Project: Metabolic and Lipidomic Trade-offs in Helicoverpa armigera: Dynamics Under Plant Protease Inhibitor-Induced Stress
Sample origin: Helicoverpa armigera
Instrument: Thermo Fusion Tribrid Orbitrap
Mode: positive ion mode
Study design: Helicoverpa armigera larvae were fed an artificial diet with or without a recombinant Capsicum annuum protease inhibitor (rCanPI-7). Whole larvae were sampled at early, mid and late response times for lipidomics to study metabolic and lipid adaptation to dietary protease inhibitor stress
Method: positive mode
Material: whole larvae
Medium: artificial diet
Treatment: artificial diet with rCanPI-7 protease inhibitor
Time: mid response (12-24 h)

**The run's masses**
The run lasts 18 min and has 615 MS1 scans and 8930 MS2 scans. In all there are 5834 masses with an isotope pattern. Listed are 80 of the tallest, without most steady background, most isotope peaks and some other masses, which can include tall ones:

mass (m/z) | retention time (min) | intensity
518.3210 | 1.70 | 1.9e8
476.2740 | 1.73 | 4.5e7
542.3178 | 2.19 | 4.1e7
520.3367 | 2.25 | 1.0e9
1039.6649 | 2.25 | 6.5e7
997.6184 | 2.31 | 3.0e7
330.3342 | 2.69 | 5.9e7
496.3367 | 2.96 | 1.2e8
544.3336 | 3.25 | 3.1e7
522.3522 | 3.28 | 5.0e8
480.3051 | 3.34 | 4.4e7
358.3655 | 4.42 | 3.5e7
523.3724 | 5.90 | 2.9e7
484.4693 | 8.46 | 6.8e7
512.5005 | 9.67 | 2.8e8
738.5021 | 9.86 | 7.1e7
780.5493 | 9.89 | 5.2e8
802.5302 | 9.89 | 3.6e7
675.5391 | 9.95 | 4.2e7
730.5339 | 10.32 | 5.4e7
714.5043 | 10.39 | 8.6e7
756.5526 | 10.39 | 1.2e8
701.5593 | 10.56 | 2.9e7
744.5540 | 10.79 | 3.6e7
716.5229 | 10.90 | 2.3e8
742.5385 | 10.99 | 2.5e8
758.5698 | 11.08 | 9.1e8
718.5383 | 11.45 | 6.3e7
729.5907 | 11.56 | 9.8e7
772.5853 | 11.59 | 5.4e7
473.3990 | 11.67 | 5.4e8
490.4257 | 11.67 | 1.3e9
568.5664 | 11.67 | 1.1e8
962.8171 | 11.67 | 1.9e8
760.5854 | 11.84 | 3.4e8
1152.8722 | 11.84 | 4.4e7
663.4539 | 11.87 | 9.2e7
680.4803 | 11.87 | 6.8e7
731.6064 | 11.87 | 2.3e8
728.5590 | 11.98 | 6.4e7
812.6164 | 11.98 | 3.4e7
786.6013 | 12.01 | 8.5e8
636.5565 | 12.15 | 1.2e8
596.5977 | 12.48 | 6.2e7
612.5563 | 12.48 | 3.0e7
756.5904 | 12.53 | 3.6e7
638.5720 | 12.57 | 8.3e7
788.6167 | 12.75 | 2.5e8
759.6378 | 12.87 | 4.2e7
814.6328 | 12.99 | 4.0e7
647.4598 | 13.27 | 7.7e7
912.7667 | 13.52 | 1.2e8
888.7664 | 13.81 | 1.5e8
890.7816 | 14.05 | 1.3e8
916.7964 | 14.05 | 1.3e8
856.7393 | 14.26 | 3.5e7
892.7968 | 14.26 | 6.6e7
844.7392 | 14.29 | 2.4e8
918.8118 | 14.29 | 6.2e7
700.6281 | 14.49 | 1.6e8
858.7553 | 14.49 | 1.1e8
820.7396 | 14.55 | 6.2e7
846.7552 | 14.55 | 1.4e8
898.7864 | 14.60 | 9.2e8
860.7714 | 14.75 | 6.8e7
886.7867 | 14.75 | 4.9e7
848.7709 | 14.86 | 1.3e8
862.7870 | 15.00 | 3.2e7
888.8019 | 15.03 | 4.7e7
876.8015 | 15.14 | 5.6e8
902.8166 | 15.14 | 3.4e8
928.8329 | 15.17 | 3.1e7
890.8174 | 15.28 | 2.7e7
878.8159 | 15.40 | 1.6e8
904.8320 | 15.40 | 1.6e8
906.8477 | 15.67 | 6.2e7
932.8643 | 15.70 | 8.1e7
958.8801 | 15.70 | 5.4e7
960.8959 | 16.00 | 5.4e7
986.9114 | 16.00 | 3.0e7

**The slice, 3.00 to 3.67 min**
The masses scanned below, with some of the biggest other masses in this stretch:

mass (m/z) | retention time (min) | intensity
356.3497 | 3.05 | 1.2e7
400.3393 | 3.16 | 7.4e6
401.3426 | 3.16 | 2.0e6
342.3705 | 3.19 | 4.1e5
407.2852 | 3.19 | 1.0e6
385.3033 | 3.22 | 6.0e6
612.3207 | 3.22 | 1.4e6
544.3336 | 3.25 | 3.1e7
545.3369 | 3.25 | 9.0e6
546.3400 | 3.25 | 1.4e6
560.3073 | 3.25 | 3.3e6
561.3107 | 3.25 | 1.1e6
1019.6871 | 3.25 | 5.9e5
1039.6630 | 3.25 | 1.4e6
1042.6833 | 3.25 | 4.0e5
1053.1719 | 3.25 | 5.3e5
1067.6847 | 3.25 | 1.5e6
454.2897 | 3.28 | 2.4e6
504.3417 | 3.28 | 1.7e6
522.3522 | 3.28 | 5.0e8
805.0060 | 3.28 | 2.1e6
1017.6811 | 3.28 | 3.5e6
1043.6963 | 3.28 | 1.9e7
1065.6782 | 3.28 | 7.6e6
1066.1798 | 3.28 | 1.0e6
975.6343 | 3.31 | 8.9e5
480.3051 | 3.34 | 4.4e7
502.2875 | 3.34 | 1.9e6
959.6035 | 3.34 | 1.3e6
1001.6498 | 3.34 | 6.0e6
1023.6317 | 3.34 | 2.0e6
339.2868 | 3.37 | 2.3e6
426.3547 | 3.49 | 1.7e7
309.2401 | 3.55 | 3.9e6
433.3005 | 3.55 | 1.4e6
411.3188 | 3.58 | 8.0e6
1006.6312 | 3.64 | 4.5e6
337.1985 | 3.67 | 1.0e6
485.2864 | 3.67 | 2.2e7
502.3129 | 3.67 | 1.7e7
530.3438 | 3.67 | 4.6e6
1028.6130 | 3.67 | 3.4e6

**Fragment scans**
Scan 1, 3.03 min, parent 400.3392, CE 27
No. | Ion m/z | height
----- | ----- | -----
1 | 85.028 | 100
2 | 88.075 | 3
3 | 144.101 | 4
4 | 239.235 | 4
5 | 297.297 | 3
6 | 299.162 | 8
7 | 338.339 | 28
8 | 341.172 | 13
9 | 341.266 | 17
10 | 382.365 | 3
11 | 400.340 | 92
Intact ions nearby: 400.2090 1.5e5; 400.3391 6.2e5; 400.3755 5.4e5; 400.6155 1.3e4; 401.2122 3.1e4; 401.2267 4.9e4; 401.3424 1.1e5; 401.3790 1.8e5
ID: Ion formula C23H46NO4+; adduct and structure open. Estimated probability 1.00. Class: Fatty Acyls.
Peak assignments:
  400.340: C23H46NO4+ (precursor)
  341.266: C20H37O4+ (loss of C3H9N)
  338.339: C22H44NO+ (loss of CH2O3)
  239.235: C16H31O+
  85.028: C4H5O2+

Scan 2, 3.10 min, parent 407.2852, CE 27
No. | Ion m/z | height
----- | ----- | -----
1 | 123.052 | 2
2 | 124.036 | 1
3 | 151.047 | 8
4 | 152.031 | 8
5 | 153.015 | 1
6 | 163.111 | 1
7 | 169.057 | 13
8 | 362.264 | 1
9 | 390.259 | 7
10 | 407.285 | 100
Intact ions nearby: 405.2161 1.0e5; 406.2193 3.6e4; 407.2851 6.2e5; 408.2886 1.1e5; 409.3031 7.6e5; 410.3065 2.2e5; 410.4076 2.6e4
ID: Formula C21H40N2O4, ion [M+Na]+. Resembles Gln-C16:0 (CCCCCCCCCCCCCCCC(=O)NC(CCC(N)=O)C(=O)O) but not peak for peak; possibly an isomer. Chain, branch and double-bond positions are not determined.
Peak assignments:
  407.285: C21H40N2NaO4+ (precursor)
  169.057: C5H10N2NaO3+
  152.031: C5H7NNaO3+
  151.047: C5H8N2NaO2+
  124.036: C4H7NNaO2+
  123.052: C4H8N2NaO+

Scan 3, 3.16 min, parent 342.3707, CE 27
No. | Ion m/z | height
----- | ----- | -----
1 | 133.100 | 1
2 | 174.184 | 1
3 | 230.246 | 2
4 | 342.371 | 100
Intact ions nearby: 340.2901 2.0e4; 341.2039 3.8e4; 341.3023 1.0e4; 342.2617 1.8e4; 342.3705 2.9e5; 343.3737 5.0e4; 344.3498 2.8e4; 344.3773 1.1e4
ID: Ion formula C22H48NO+; adduct and structure open. Estimated probability 0.98.
Peak assignments:
  342.371: C22H48NO+ (precursor)
  230.246: C14H32NO+
  174.184: C10H24NO+
Candidates for C22H48NO [M]+, with the chance of each:
  dodecyl-(8-hydroxyoctyl)-dimethylazanium, CCCCCCCCCCCC[N+](C)(C)CCCCCCCCO: 0.30
  not listed: 0.70

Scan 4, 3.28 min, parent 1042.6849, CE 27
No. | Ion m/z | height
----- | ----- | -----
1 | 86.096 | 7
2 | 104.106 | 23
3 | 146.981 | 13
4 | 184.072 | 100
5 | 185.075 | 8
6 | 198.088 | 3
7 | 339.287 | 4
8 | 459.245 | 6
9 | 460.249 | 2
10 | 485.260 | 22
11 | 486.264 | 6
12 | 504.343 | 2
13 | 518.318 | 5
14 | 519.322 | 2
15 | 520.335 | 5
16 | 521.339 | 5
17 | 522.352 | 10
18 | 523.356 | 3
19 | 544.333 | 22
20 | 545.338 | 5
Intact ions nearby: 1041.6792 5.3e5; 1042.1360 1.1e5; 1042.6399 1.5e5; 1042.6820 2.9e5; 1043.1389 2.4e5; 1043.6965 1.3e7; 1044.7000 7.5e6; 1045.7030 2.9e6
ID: Small ions: 104.106 C5H14NO+, 86.096 C5H12N+. Often a marker: 104.106 (choline); isomers are possible. No formula scored well. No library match. The spectrum may be mixed.

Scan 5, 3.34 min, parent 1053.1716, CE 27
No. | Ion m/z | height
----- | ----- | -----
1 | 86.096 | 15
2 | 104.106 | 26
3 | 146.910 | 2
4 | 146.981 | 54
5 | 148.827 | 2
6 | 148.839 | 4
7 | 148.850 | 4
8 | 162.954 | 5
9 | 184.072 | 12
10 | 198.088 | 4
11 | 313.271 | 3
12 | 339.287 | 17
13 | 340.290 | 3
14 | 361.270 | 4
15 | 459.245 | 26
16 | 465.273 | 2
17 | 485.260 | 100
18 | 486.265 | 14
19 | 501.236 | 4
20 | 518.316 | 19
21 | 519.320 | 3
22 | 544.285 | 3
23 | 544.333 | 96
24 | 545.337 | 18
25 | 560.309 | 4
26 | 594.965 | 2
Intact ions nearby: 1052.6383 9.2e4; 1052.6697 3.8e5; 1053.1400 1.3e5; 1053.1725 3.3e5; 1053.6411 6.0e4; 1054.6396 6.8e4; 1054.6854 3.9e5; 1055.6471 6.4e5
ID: Small ions: 104.106 C5H14NO+, 86.096 C5H12N+. Often a marker: 104.106 (choline); isomers are possible. No formula scored well. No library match. The spectrum may be mixed.

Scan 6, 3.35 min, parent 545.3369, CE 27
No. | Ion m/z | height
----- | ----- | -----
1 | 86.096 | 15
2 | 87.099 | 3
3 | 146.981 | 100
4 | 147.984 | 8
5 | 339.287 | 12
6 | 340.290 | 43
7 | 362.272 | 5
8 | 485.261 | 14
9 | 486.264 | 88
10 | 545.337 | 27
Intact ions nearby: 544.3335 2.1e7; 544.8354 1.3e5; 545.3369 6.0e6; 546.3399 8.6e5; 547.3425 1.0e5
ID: [M+Na]+ of LPC 18:1, C26H52NO7P. What was isolated is the M+1 isotope of that ion. Estimated probability 0.91.

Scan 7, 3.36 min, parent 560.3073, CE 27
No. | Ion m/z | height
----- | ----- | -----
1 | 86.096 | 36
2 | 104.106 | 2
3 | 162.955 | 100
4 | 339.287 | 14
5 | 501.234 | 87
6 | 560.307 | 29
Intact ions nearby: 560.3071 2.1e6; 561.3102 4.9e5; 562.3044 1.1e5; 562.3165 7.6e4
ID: Likely the lipid LPC 18:1 (C26H52NO7P, [M+K]+). Estimated probability 0.84.
Peak assignments:
  560.307: C26H52KNO7P+ (precursor)
  501.234: C23H43KO7P+ (loss of C3H9N)
  339.287: C21H39O3+
  162.955: C2H5KO4P+
  86.096: C5H12N+

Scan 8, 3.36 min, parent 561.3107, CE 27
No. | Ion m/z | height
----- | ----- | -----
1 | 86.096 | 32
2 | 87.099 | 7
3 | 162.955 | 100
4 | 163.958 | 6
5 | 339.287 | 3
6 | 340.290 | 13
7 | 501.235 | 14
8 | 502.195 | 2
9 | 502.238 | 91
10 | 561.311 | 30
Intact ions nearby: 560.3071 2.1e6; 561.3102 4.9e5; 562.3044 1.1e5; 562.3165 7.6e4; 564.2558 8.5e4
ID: Likely the lipid LPC 18:1 (C26H52NO7P, [M+K]+). What was isolated is the M+1 isotope of that ion. Estimated probability 0.74.

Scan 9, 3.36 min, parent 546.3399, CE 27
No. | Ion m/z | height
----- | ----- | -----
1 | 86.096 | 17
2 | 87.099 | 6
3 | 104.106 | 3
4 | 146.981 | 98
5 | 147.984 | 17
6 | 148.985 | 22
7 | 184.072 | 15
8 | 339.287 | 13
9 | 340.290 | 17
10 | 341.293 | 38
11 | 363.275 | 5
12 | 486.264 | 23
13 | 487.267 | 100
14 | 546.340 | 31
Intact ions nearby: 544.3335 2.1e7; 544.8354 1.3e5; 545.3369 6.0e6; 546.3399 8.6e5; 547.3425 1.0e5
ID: Mass differences fit C3H9N to 487.267. Small ions: 86.096 C5H12N+. No formula scored well. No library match.

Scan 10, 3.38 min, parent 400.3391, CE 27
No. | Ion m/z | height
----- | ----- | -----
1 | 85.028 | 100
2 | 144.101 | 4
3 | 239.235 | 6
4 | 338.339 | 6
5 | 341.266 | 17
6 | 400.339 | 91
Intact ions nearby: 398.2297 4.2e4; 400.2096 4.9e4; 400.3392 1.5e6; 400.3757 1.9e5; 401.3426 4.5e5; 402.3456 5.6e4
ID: Ion formula C23H46NO4+; adduct and structure open. Estimated probability 1.00. Class: Fatty Acyls.
Peak assignments:
  400.339: C23H46NO4+ (precursor)
  341.266: C20H37O4+ (loss of C3H9N)
  338.339: C22H44NO+ (loss of CH2O3)
  239.235: C16H31O+
  85.028: C4H5O2+

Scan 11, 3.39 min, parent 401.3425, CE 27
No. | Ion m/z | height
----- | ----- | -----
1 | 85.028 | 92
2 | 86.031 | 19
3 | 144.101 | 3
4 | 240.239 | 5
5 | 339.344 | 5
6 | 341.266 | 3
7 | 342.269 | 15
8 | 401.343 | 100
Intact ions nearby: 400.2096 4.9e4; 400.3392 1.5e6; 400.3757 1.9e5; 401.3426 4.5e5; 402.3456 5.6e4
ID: Tentative composition C23H46NO4+. Estimated probability 0.88. Class: Fatty Acyls. What was isolated is the M+1 isotope of that ion.

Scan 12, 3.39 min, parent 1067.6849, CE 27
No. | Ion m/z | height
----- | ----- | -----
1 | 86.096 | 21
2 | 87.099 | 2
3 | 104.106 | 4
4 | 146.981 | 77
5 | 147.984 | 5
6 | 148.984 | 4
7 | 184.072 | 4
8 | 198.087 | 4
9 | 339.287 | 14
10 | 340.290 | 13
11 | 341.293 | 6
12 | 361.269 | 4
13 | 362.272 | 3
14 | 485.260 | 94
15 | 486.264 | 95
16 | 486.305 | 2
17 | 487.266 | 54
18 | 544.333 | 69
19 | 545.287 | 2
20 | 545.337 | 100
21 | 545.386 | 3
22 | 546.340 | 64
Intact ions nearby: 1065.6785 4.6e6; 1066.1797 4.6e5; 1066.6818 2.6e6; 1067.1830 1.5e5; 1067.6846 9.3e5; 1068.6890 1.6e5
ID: Tentative composition C52H104N2NaO14P2+. What was isolated is the M+2 isotope of that ion. Estimated probability 0.56.

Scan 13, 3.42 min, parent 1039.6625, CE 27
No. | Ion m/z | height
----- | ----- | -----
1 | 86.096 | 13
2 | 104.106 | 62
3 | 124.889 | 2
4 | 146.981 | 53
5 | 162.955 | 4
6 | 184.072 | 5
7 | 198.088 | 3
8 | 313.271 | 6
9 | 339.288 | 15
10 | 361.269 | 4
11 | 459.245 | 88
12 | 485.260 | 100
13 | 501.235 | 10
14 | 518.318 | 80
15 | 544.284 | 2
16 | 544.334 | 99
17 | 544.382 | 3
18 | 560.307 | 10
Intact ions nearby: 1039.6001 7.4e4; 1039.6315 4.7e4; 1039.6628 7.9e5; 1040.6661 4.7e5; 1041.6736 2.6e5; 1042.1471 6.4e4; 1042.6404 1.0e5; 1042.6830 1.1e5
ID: Small ions: 104.106 C5H14NO+, 86.096 C5H12N+. Often a marker: 104.106 (choline); isomers are possible. No formula scored well. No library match.

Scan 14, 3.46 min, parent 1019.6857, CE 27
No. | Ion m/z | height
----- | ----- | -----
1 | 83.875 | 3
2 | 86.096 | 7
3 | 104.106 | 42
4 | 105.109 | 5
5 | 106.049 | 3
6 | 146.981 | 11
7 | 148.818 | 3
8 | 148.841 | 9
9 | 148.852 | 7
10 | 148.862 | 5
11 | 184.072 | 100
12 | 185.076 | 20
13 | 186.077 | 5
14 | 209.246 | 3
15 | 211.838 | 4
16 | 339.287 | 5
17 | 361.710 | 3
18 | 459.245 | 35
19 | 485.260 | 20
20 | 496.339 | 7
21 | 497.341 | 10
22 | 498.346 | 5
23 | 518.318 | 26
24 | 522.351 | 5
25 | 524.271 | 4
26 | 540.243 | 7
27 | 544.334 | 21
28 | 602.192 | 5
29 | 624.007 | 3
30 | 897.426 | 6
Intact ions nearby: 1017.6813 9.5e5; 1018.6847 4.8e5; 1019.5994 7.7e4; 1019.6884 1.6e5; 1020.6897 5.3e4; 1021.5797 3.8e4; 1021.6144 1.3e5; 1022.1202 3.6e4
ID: Small ions: 104.106 C5H14NO+, 86.096 C5H12N+. Often a marker: 104.106 (choline); isomers are possible. No formula scored well. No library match.

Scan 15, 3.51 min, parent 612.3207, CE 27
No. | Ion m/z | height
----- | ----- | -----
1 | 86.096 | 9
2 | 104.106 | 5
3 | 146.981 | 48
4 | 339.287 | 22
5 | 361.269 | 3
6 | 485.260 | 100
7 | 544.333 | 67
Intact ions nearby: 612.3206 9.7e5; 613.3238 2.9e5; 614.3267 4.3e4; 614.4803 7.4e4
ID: Small ions: 104.106 C5H14NO+, 86.096 C5H12N+. No formula scored well. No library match.

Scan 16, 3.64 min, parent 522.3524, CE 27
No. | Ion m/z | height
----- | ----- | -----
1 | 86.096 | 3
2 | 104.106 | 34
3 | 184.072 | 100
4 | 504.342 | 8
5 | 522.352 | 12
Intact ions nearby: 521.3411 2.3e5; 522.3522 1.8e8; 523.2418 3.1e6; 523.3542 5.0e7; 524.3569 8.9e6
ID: This mass peaks at the same time as that of scan 7, and together they fit one molecule, C26H52NO7P, as [M+K]+ there and [M+H]+ here. Lipid: LPC 18:1 (C26H52NO7P, [M+H]+).
Peak assignments:
  522.352: C26H53NO7P+ (precursor)
  504.342: C26H51NO6P+ (loss of H2O)
  184.072: C5H15NO4P+
  104.106: C5H14NO+

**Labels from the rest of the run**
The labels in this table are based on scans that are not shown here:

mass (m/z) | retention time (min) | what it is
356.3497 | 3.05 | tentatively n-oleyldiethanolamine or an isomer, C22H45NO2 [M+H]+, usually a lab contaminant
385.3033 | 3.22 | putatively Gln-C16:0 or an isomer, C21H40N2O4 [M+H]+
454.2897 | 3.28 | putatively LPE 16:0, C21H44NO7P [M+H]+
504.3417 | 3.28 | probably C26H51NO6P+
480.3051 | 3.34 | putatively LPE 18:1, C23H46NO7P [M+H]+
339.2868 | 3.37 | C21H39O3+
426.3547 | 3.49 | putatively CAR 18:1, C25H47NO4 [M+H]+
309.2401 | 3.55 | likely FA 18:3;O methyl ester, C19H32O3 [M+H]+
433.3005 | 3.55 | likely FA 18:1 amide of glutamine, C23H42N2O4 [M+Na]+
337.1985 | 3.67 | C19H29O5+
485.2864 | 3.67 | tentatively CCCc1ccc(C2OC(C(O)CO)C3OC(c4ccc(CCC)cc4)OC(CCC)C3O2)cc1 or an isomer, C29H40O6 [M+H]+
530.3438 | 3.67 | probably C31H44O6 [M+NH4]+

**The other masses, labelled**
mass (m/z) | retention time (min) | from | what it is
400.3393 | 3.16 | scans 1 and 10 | C23H46NO4+
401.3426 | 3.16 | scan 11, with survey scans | probably an isotope peak of 400.3393
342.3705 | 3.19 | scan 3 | C22H48NO+
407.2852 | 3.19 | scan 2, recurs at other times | tentatively Gln-C16:0 or an isomer, C21H40N2O4 [M+Na]+ (perhaps background, or a peak's tail)
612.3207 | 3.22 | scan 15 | no label
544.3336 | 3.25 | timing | probably [M+Na]+ of the molecule that gives 522.3522 (LPC 18:1)
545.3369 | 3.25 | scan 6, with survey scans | probably an isotope peak of 544.3336
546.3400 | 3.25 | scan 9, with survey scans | probably an isotope peak of 544.3336
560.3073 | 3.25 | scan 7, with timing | probably [M+K]+ of the molecule that gives 522.3522 (LPC 18:1)
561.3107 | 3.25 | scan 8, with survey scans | probably an isotope peak of 560.3073
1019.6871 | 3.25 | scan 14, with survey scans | probably an isotope peak of 1017.6811
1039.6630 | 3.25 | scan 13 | no label
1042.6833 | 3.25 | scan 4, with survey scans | probably an isotope peak of 1041.6780
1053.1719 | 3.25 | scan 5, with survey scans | probably an isotope peak of 1052.6703
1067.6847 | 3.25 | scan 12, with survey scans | probably an isotope peak of 1065.6782
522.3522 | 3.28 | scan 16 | LPC 18:1, C26H52NO7P [M+H]+
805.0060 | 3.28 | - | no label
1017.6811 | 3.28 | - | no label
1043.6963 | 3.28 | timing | probably [2M+H]+ of the molecule that gives 522.3522 (LPC 18:1)
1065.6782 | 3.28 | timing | probably [2M+Na]+ of the molecule that gives 522.3522 (LPC 18:1)
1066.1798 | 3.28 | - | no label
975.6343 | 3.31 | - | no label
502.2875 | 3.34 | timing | probably [M+Na]+ of the molecule that gives 480.3051 (putatively LPE 18:1)
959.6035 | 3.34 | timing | probably [2M+H]+ of the molecule that gives 480.3051 (putatively LPE 18:1)
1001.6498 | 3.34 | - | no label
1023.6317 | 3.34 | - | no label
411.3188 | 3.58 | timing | probably [M+H]+ of the molecule that gives 433.3005 (likely FA 18:1 amide of glutamine)
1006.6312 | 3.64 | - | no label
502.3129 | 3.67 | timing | probably [M+NH4]+ of the molecule that gives 485.2864 (C29H40O6)
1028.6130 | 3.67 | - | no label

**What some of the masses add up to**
- At 3.28 min, 5 masses probably come from one molecule, LPC 18:1 (C26H52NO7P): 522.3522 [M+H]+, 544.3336 [M+Na]+, 560.3073 [M+K]+, 1043.6963 [2M+H]+ and 1065.6782 [2M+Na]+.
- At 3.34 min, 3 masses probably come from one molecule, putatively LPE 18:1 (C23H46NO7P): 480.3051 [M+H]+, 502.2875 [M+Na]+ and 959.6035 [2M+H]+.
- At 3.55 min, 2 masses probably come from one molecule, likely FA 18:1 amide of glutamine (C23H42N2O4): 433.3005 [M+Na]+ and 411.3188 [M+H]+.
- At 3.67 min, 2 masses probably come from one molecule, tentatively CCCc1ccc(C2OC(C(O)CO)C3OC(c4ccc(CCC)cc4)OC(CCC)C3O2)cc1 or an isomer (C29H40O6): 485.2864 [M+H]+ and 502.3129 [M+NH4]+.